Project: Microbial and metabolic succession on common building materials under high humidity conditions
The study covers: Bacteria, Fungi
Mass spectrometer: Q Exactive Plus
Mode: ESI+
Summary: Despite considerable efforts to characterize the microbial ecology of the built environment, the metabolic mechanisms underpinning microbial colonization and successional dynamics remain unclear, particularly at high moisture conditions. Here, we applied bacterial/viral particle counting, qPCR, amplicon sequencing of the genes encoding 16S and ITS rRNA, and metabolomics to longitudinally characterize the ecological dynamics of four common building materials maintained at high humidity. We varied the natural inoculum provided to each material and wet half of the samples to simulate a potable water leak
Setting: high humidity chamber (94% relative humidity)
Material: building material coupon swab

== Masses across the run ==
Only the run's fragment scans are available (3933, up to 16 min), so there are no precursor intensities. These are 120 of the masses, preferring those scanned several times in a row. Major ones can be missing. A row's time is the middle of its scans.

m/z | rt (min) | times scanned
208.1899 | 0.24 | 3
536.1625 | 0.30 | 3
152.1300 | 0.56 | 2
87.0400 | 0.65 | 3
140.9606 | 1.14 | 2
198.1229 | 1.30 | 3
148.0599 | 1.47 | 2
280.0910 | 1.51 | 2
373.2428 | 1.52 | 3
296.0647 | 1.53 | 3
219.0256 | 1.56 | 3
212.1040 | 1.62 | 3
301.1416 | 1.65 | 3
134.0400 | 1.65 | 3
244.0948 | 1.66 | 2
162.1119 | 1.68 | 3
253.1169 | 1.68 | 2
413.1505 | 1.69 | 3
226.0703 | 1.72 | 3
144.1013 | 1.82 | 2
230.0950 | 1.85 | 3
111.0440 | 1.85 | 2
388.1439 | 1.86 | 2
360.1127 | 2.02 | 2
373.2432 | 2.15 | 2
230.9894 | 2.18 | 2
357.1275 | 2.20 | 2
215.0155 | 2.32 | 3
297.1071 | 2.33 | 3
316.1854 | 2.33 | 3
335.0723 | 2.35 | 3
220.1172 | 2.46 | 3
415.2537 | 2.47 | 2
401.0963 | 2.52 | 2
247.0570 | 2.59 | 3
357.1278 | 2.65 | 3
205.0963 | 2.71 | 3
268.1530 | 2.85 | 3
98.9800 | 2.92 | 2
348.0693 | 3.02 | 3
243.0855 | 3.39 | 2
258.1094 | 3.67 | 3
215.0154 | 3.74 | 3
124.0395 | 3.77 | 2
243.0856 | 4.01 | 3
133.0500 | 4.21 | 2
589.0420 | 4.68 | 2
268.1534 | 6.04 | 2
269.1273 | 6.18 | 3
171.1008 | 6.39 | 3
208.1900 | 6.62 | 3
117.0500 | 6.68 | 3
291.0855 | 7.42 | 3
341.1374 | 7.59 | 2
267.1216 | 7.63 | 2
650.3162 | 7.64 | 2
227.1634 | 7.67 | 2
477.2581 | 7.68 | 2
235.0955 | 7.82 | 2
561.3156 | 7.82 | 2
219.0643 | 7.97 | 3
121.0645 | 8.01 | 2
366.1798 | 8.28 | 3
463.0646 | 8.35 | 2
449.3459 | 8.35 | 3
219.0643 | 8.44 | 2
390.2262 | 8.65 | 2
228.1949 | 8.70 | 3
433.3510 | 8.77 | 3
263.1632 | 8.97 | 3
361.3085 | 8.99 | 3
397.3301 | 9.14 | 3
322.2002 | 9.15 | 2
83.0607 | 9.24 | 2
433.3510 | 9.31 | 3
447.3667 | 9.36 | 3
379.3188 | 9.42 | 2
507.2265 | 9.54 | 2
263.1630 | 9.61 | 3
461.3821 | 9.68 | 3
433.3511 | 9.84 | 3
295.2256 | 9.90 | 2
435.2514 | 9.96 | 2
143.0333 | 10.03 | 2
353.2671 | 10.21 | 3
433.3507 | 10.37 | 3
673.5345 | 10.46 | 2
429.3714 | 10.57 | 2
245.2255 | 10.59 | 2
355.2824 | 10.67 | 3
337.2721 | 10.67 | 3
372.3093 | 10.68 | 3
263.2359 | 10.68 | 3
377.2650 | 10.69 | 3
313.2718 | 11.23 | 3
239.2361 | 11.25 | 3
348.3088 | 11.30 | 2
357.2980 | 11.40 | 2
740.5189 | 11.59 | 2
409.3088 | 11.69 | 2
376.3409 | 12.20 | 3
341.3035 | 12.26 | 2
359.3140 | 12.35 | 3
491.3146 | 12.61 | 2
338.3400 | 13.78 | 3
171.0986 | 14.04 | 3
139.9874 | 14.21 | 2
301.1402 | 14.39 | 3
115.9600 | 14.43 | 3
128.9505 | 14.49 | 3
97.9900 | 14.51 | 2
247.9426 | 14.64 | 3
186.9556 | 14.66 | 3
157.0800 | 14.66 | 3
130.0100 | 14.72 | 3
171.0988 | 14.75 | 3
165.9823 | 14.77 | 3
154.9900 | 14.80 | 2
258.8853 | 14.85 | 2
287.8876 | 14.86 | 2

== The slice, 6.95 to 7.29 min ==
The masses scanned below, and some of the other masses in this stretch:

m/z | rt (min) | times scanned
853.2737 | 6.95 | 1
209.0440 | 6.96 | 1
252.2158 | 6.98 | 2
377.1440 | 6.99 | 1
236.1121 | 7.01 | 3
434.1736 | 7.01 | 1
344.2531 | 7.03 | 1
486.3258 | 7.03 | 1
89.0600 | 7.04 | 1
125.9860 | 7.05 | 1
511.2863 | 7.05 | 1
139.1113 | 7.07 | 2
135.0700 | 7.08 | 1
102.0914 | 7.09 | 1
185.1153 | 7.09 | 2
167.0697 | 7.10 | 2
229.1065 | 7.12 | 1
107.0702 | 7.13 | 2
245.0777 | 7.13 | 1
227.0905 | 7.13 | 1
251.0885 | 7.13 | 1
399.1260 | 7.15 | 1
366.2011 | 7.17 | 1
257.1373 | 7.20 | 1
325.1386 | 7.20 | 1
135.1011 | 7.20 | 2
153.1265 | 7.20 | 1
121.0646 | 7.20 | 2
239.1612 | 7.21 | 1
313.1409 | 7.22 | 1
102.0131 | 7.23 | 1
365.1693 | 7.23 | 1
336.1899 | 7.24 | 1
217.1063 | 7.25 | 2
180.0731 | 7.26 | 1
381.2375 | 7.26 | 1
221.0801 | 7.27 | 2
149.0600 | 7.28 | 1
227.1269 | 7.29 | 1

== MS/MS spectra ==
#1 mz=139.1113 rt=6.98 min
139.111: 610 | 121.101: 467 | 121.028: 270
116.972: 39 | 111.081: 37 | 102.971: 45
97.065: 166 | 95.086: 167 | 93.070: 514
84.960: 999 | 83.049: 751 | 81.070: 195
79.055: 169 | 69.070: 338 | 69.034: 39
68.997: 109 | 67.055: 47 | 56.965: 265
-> Ion formula C9H15O+; adduct and structure open.
Peak formulas, by exact mass: 67.055: C5H7+; 69.070: C5H9+; 79.055: C6H7+; 81.070: C6H9+; 83.049: C5H7O+; 93.070: C7H9+; 95.086: C7H11+; 97.065: C6H9O+; 121.101: C9H13+; 139.111: C9H15O+ precursor

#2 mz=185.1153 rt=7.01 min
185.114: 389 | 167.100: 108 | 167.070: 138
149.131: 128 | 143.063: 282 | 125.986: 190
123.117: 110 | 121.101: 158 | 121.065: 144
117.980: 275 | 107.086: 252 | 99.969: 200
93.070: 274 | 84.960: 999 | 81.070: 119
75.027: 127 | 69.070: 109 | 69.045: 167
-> Mass differences fit CH2O2 + H2O to 121.101. Low-mass fragments fit 123.117 C9H15+, 121.101 C9H13+. No formula scored well. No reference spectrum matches.

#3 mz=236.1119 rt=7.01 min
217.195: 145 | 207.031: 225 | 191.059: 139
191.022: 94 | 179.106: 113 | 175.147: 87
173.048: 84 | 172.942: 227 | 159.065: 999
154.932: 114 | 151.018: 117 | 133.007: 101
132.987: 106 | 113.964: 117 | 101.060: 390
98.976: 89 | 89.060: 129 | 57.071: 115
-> Tentatively triacetin, CC(=O)OCC(COC(C)=O)OC(C)=O (C9H14O6, [M+NH4]+).
Peak formulas, by exact mass: 57.071: C4H9+; 89.060: C4H9O2+; 101.060: C5H9O2+; 159.065: C7H11O4+
Structure candidates for C9H14O6 [M+NH4]+, most likely first: triacetin, CC(=O)OCC(COC(C)=O)OC(C)=O (0.55); 1,1-diacetyloxypropan-2-yl acetate, CC(=O)OC(C)C(OC(C)=O)OC(C)=O (0.07); something else (0.38)

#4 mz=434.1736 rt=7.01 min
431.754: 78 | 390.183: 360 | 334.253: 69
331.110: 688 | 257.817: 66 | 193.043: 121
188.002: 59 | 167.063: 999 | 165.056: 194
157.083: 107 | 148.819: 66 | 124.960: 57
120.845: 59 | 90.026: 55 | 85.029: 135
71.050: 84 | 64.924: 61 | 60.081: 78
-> Mass differences fit CO2 to 390.183. Low-mass fragments fit 85.029 C4H5O2+, 71.050 C4H7O+, 60.081 C3H10N+. No formula scored well. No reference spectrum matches.

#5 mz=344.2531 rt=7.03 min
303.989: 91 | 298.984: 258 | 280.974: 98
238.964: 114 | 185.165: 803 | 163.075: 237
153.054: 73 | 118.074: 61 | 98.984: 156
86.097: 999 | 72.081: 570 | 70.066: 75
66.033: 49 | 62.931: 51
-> Ion C17H34N3O4+, likely [M+H]+ of C17H33N3O4; structure open. Likely class: Polypeptides.
Peak formulas, by exact mass: 66.033: C4H4N+; 70.066: C4H8N+; 72.081: C4H10N+; 86.097: C5H12N+; 153.054: C8H9O3+; 163.075: C10H11O2+; 185.165: C10H21N2O+

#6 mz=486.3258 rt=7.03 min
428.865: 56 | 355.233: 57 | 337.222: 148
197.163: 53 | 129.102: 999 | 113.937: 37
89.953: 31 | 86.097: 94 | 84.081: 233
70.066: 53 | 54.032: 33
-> Low-mass fragments fit 86.097 C5H12N+, 84.081 C5H10N+, 70.066 C4H8N+. Possible markers: 84.081 (lysine or pipecolate immonium). No formula scored well. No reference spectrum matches.

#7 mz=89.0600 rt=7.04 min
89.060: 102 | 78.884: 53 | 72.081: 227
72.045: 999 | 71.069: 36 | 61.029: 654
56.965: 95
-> Mass differences fit C2H4 to 61.029. Low-mass fragments fit 61.029 C2H5O2+. No formula scored well. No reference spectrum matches.

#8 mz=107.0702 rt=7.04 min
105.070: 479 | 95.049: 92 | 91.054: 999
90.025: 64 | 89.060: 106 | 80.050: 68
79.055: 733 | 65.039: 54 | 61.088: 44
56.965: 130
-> Ion formula C4H11O3+; adduct and structure open. This scan alone may not settle the call. Some main peaks are unassigned, so the spectrum may be mixed.

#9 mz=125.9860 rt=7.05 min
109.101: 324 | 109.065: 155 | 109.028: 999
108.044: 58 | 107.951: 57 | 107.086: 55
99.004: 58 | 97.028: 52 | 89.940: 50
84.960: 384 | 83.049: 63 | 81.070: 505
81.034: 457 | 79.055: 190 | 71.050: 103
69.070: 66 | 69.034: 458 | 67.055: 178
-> No formula scored well. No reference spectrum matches.

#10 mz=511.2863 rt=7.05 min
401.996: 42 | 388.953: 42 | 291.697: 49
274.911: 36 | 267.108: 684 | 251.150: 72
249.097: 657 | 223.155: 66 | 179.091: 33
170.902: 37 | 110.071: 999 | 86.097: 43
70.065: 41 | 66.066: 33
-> Best ion formula, uncertain: C23H39N6O7+. This spectrum alone may not be enough to confirm it.
Peak formulas, by exact mass: 70.065: C4H8N+; 86.097: C5H12N+; 110.071: C5H8N3+; 223.155: C11H19N4O+; 251.150: C12H19N4O2+; 267.108: C11H15N4O4+

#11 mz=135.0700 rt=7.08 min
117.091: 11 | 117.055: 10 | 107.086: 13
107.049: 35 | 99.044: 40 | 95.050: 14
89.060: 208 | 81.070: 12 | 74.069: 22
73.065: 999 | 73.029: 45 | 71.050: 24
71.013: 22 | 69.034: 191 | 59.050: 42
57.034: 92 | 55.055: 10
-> Low-mass fragments fit 73.065 C4H9O+, 69.034 C4H5O+. No formula scored well. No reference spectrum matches.

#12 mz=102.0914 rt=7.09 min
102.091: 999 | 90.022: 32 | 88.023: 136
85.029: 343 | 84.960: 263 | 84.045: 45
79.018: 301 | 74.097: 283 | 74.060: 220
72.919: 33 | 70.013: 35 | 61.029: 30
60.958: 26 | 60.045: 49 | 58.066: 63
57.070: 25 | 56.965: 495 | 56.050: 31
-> Ion formula C5H12NO+; adduct and structure open.

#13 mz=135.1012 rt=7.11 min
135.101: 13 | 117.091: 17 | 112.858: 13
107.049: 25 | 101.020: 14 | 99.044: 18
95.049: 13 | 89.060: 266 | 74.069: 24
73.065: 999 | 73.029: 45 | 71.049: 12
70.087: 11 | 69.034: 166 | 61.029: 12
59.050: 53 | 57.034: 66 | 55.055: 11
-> [M+H]+ of C6H14O3, probably 2-(2-Ethoxyethoxy)ethanol, CCOCCOCCO. Likely class: Organooxygen compounds.
Peak formulas, by exact mass: 57.034: C3H5O+; 59.050: C3H7O+; 69.034: C4H5O+; 73.029: C3H5O2+; 73.065: C4H9O+ from *CCOCC; 89.060: C4H9O2+; 135.101: C6H15O3+ precursor
Structure candidates for C6H14O3 [M+H]+, most likely first: 2-(2-Ethoxyethoxy)ethanol, CCOCCOCCO (0.77); something else (0.23)

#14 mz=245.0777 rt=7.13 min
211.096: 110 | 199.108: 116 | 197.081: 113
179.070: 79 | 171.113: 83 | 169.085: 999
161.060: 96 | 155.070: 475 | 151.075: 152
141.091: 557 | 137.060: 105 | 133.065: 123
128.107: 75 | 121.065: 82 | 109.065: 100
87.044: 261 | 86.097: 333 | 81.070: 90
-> Low-mass fragments fit 141.091 C8H13O2+, 121.065 C8H9O+, 109.065 C7H9O+, 87.044 C4H7O2+, 86.097 C5H12N+, 81.070 C6H9+. Possible markers: 86.097 (leucine or isoleucine immonium). No formula scored well. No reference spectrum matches.

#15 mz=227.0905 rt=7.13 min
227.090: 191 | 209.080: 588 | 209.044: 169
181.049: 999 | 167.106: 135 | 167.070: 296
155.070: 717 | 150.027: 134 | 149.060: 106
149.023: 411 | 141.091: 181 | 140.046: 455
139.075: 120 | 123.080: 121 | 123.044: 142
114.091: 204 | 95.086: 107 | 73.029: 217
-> Ion C11H15O5+, likely [M+H]+ of C11H14O5; structure open. Likely class: Organooxygen compounds.
Peak formulas, by exact mass: 73.029: C3H5O2+; 95.086: C7H11+; 123.044: C7H7O2+; 123.080: C8H11O+; 139.075: C8H11O2+; 140.046: C7H8O3+•; 141.091: C8H13O2+; 149.023: C8H5O3+; 149.060: C9H9O2+; 155.070: C8H11O3+; 167.070: C9H11O3+; 181.049: C9H9O4+; 209.080: C11H13O4+; 227.090: C11H15O5+ precursor
Structure candidates for C11H14O5 [M+H]+, most likely first: COc1cc(C(=O)CCO)cc(OC)c1O (0.19); something else (0.81)

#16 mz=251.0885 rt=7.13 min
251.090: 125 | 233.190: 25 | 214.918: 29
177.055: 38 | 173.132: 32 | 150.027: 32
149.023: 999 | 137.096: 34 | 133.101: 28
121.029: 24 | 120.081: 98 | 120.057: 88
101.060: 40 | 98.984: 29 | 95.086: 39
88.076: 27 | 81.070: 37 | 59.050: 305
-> Low-mass fragments fit 120.081 C8H10N+, 59.050 C3H7O+. No formula scored well. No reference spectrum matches.

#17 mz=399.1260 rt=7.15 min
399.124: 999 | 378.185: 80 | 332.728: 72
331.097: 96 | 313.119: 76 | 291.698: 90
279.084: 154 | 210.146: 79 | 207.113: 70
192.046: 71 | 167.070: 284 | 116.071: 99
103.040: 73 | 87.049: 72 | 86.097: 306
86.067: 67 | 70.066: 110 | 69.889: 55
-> Low-mass fragments fit 116.071 C5H10NO2+, 103.040 C4H7O3+, 86.097 C5H12N+, 70.066 C4H8N+. Possible markers: 86.097 (leucine or isoleucine immonium), 70.066 (proline immonium). No formula scored well. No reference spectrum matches.

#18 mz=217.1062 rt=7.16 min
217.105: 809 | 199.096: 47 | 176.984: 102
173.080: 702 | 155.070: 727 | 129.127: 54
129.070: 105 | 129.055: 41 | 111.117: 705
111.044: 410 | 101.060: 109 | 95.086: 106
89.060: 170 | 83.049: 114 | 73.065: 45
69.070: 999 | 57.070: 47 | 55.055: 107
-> Mass differences fit C6H10O5 to 55.055. Formula candidates: C10H17O5+, score 0.85. The first would be C10H16O5 as [M+H]+. Under C10H17O5+: peaks explained: 199.096 C10H15O4+, 173.080 C8H13O4+, 155.070 C8H11O3+, 129.127 C8H17O+, 129.055 C6H9O3+, 111.117 C8H15+, 111.044 C6H7O2+, 101.060 C5H9O2+, 95.086 C7H11+, 89.060 C4H9O2+, 83.049 C5H7O+, 73.065 C4H9O+, 69.070 C5H9+, 57.070 C4H9+, 55.055 C4H7+. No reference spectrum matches.

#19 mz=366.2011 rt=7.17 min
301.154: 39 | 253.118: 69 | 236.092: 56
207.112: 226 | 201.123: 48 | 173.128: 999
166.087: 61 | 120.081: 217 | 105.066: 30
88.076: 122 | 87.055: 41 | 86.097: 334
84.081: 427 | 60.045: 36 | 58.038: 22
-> Tentatively Ser-Leu-Phe, CC(C)CC(NC(=O)C(N)CO)C(=O)NC(Cc1ccccc1)C(=O)O or a related isomer (C18H27N3O5, [M+H]+). Likely class: Polypeptides.
Peak formulas, by exact mass: 84.081: C5H10N+; 86.097: C5H12N+; 87.055: C3H7N2O+; 88.076: C4H10NO+; 120.081: C8H10N+; 166.087: C9H12NO2+; 173.128: C8H17N2O2+; 201.123: C9H17N2O3+; 207.112: C11H15N2O2+; 236.092: C12H14NO4+; 253.118: C12H17N2O4+
Structure candidates for C18H27N3O5 [M+H]+, most likely first: Ser-Leu-Phe, CC(C)CC(NC(=O)C(N)CO)C(=O)NC(Cc1ccccc1)C(=O)O (0.26); Ser-Ile-Phe, CCC(C)C(NC(=O)C(N)CO)C(=O)NC(Cc1ccccc1)C(=O)O (0.07); something else (0.67)

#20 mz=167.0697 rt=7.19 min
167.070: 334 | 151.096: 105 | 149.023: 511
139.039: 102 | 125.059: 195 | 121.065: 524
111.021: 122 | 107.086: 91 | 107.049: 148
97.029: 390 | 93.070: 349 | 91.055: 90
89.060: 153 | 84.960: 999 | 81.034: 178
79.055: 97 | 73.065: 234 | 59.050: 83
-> Ion formula C9H11O3+; adduct and structure open. This scan alone may not settle the call.

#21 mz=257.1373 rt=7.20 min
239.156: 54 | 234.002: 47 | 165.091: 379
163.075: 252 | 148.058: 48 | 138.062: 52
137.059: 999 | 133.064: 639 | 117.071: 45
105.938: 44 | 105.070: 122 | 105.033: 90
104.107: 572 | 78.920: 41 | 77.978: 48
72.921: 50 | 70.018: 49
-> Ion C13H21O5+, likely [M+H]+ of C13H20O5; structure open.
Peak formulas, by exact mass: 105.033: C7H5O+; 105.070: C8H9+; 133.064: C9H9O+; 137.059: C8H9O2+; 163.075: C10H11O2+; 165.091: C10H13O2+
Structure candidates for C13H20O5 [M+H]+, most likely first: 2-[4-(3-Hydroxypropyl)-2-methoxyphenoxy]-1,3-propanediol, COc1cc(CCCO)ccc1OC(CO)CO (0.13); something else (0.87)

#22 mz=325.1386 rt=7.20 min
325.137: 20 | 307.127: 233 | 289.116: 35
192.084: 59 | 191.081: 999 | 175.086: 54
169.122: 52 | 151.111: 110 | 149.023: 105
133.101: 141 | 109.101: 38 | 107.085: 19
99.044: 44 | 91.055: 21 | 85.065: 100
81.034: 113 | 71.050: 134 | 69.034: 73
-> [M+H]+ of C15H20N2O6, probably Quinoxalinedione + 2Methyl +, Cc1cc2[nH]c(=O)c(=O)n(CC(O)C(O)C(O)CO)c2cc1C. Likely class: Diazanaphthalenes.
Peak formulas, by exact mass: 69.034: C4H5O+; 71.050: C4H7O+; 81.034: C5H5O+; 85.065: C5H9O+; 99.044: C5H7O2+; 133.101: C10H13+; 149.023: C8H5O3+; 151.111: C10H15O+; 169.122: C10H17O2+; 175.086: C10H11N2O+; 191.081: C10H11N2O2+ from *n1c(=O)c(=O)[nH]c2cc(C)c(C)cc21; 307.127: C15H19N2O5+; 325.137: C15H21N2O6+ precursor
Structure candidates for C15H20N2O6 [M+H]+, most likely first: Quinoxalinedione + 2Methyl +, Cc1cc2[nH]c(=O)c(=O)n(CC(O)C(O)C(O)CO)c2cc1C (0.81); something else (0.19)

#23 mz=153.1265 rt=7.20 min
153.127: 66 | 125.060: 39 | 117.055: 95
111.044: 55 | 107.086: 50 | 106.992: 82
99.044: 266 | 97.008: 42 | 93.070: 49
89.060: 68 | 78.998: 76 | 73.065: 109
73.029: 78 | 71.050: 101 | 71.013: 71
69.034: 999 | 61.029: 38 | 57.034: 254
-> Ion formula C10H17O+; adduct and structure open.
Peak formulas, by exact mass: 57.034: C3H5O+; 69.034: C4H5O+; 71.050: C4H7O+; 73.065: C4H9O+; 93.070: C7H9+; 107.086: C8H11+; 153.127: C10H17O+ precursor

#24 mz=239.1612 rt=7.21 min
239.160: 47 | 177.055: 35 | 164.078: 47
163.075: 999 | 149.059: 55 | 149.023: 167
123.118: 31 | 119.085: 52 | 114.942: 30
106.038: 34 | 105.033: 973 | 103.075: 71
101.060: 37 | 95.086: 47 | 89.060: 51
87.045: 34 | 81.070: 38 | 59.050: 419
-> Best ion formula, uncertain: C12H24NaO3+. Another ion of the same compound would help confirm this.

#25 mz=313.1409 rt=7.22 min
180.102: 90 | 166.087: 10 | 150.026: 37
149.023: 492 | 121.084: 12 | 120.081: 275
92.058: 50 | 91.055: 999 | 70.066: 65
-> Low-mass fragments fit 120.081 C8H10N+, 91.055 C7H7+, 70.066 C4H8N+. Possible markers: 120.081 (phenylalanine immonium), 91.055 (benzyl or tropylium). No formula scored well. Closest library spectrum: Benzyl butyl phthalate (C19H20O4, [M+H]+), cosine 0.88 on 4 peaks; too weak to name it.

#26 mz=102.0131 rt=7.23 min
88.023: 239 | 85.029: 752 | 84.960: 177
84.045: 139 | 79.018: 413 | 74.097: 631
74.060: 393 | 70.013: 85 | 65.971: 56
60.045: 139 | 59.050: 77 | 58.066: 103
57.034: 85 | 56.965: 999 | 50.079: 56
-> Low-mass fragments fit 57.034 C3H5O+. No formula scored well. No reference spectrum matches.

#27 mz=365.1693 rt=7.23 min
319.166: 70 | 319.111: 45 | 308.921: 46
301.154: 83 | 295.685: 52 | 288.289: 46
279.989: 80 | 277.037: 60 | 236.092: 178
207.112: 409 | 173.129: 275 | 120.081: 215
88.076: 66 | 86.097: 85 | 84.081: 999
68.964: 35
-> Ion formula C18H25N2O6+; adduct and structure open.
Peak formulas, by exact mass: 84.081: C5H10N+; 86.097: C5H12N+; 88.076: C4H10NO+; 120.081: C8H10N+; 173.129: C8H17N2O2+; 207.112: C11H15N2O2+; 236.092: C12H14NO4+; 301.154: C17H21N2O3+; 319.166: C17H23N2O4+

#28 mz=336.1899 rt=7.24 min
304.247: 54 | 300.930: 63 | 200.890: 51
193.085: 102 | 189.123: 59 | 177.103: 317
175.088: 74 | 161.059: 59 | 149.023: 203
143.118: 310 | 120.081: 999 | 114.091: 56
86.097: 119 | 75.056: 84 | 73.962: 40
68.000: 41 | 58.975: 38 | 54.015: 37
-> Best ion formula, uncertain: C17H26N3O4+.
Peak formulas, by exact mass: 75.056: C2H7N2O+; 86.097: C5H12N+; 114.091: C6H12NO+; 120.081: C8H10N+; 143.118: C7H15N2O+; 149.023: C8H5O3+; 161.059: C10H9O2+; 177.103: C10H13N2O+; 189.123: C8H17N2O3+; 193.085: C11H13O3+
Structure candidates for C17H25N3O4 [M+H]+, most likely first: Gly-Leu-Phe, CC(C)CC(NC(=O)CN)C(=O)NC(Cc1ccccc1)C(=O)O (0.16); Leu-Gly-Phe, CC(C)CC(N)C(=O)NCC(=O)NC(Cc1ccccc1)C(=O)O (0.06); Gly-Phe-Leu, CC(C)CC(NC(=O)C(Cc1ccccc1)NC(=O)CN)C(=O)O (0.04); Phe-Gly-Ile, CCC(C)C(NC(=O)CNC(=O)C(N)Cc1ccccc1)C(=O)O (0.04); something else (0.70)

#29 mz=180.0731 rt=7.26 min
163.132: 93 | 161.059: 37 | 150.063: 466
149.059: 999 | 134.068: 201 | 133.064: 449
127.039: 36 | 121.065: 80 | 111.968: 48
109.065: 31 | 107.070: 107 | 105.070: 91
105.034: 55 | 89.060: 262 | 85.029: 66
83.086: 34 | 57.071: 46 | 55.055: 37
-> Ion C10H11O3+, likely [M+H]+ of C10H10O3; structure open. What was isolated is the M+1 isotope of that ion.

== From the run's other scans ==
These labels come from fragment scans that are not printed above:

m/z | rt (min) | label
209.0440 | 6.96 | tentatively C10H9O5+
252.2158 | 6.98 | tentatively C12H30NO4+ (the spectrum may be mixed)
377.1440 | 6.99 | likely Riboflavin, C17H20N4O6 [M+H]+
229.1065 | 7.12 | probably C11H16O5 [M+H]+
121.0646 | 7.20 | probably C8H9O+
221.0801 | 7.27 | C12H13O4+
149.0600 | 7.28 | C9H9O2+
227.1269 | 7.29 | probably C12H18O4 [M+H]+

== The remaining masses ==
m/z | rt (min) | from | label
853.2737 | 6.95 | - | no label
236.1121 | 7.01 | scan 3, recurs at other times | tentatively triacetin, C9H14O6 [M+NH4]+ (perhaps background, or a peak's tail)
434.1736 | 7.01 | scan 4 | no label
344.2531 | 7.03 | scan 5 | probably C17H33N3O4 [M+H]+
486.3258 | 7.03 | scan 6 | no label
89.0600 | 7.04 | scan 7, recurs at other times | no label (perhaps background, or a peak's tail)
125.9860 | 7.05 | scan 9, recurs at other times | no label (perhaps background, or a peak's tail)
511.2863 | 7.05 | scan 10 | tentatively C23H39N6O7+
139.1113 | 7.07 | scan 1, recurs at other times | C9H15O+ (perhaps background, or a peak's tail)
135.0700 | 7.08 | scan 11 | no label
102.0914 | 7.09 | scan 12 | probably C5H12NO+
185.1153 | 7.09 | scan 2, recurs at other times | no label (perhaps background, or a peak's tail)
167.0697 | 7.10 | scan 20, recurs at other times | probably C9H11O3+ (perhaps background, or a peak's tail)
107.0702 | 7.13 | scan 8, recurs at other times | probably C4H11O3+ (the spectrum may be mixed) (perhaps background, or a peak's tail)
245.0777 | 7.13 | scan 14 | no label
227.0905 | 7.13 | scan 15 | probably C11H14O5 [M+H]+
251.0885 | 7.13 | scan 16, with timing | probably [M+Na]+ of the molecule that gives 229.1065 (C11H16O5)
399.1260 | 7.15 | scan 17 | no label
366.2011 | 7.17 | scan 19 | tentatively Ser-Leu-Phe or an isomer, C18H27N3O5 [M+H]+
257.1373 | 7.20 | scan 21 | probably C13H20O5 [M+H]+
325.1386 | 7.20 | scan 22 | likely Quinoxalinedione + 2Methyl +, C15H20N2O6 [M+H]+
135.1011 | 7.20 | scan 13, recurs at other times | likely 2-(2-Ethoxyethoxy)ethanol, C6H14O3 [M+H]+, usually a lab contaminant (perhaps background, or a peak's tail)
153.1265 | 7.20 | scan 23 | C10H17O+
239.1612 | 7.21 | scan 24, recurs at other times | tentatively C12H24NaO3+ (perhaps background, or a peak's tail)
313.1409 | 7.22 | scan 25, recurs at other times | no label (perhaps background, or a peak's tail)
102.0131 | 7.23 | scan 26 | no label
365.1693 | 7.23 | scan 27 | C18H25N2O6+
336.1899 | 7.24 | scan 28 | tentatively C17H26N3O4+
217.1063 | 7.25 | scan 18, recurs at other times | no label (perhaps background, or a peak's tail)
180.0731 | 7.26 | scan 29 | perhaps an isotope peak of C10H11O3+
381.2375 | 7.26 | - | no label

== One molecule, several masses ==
- At 7.12 min, 2 masses probably come from one molecule, C11H16O5: 229.1065 [M+H]+ and 251.0885 [M+Na]+.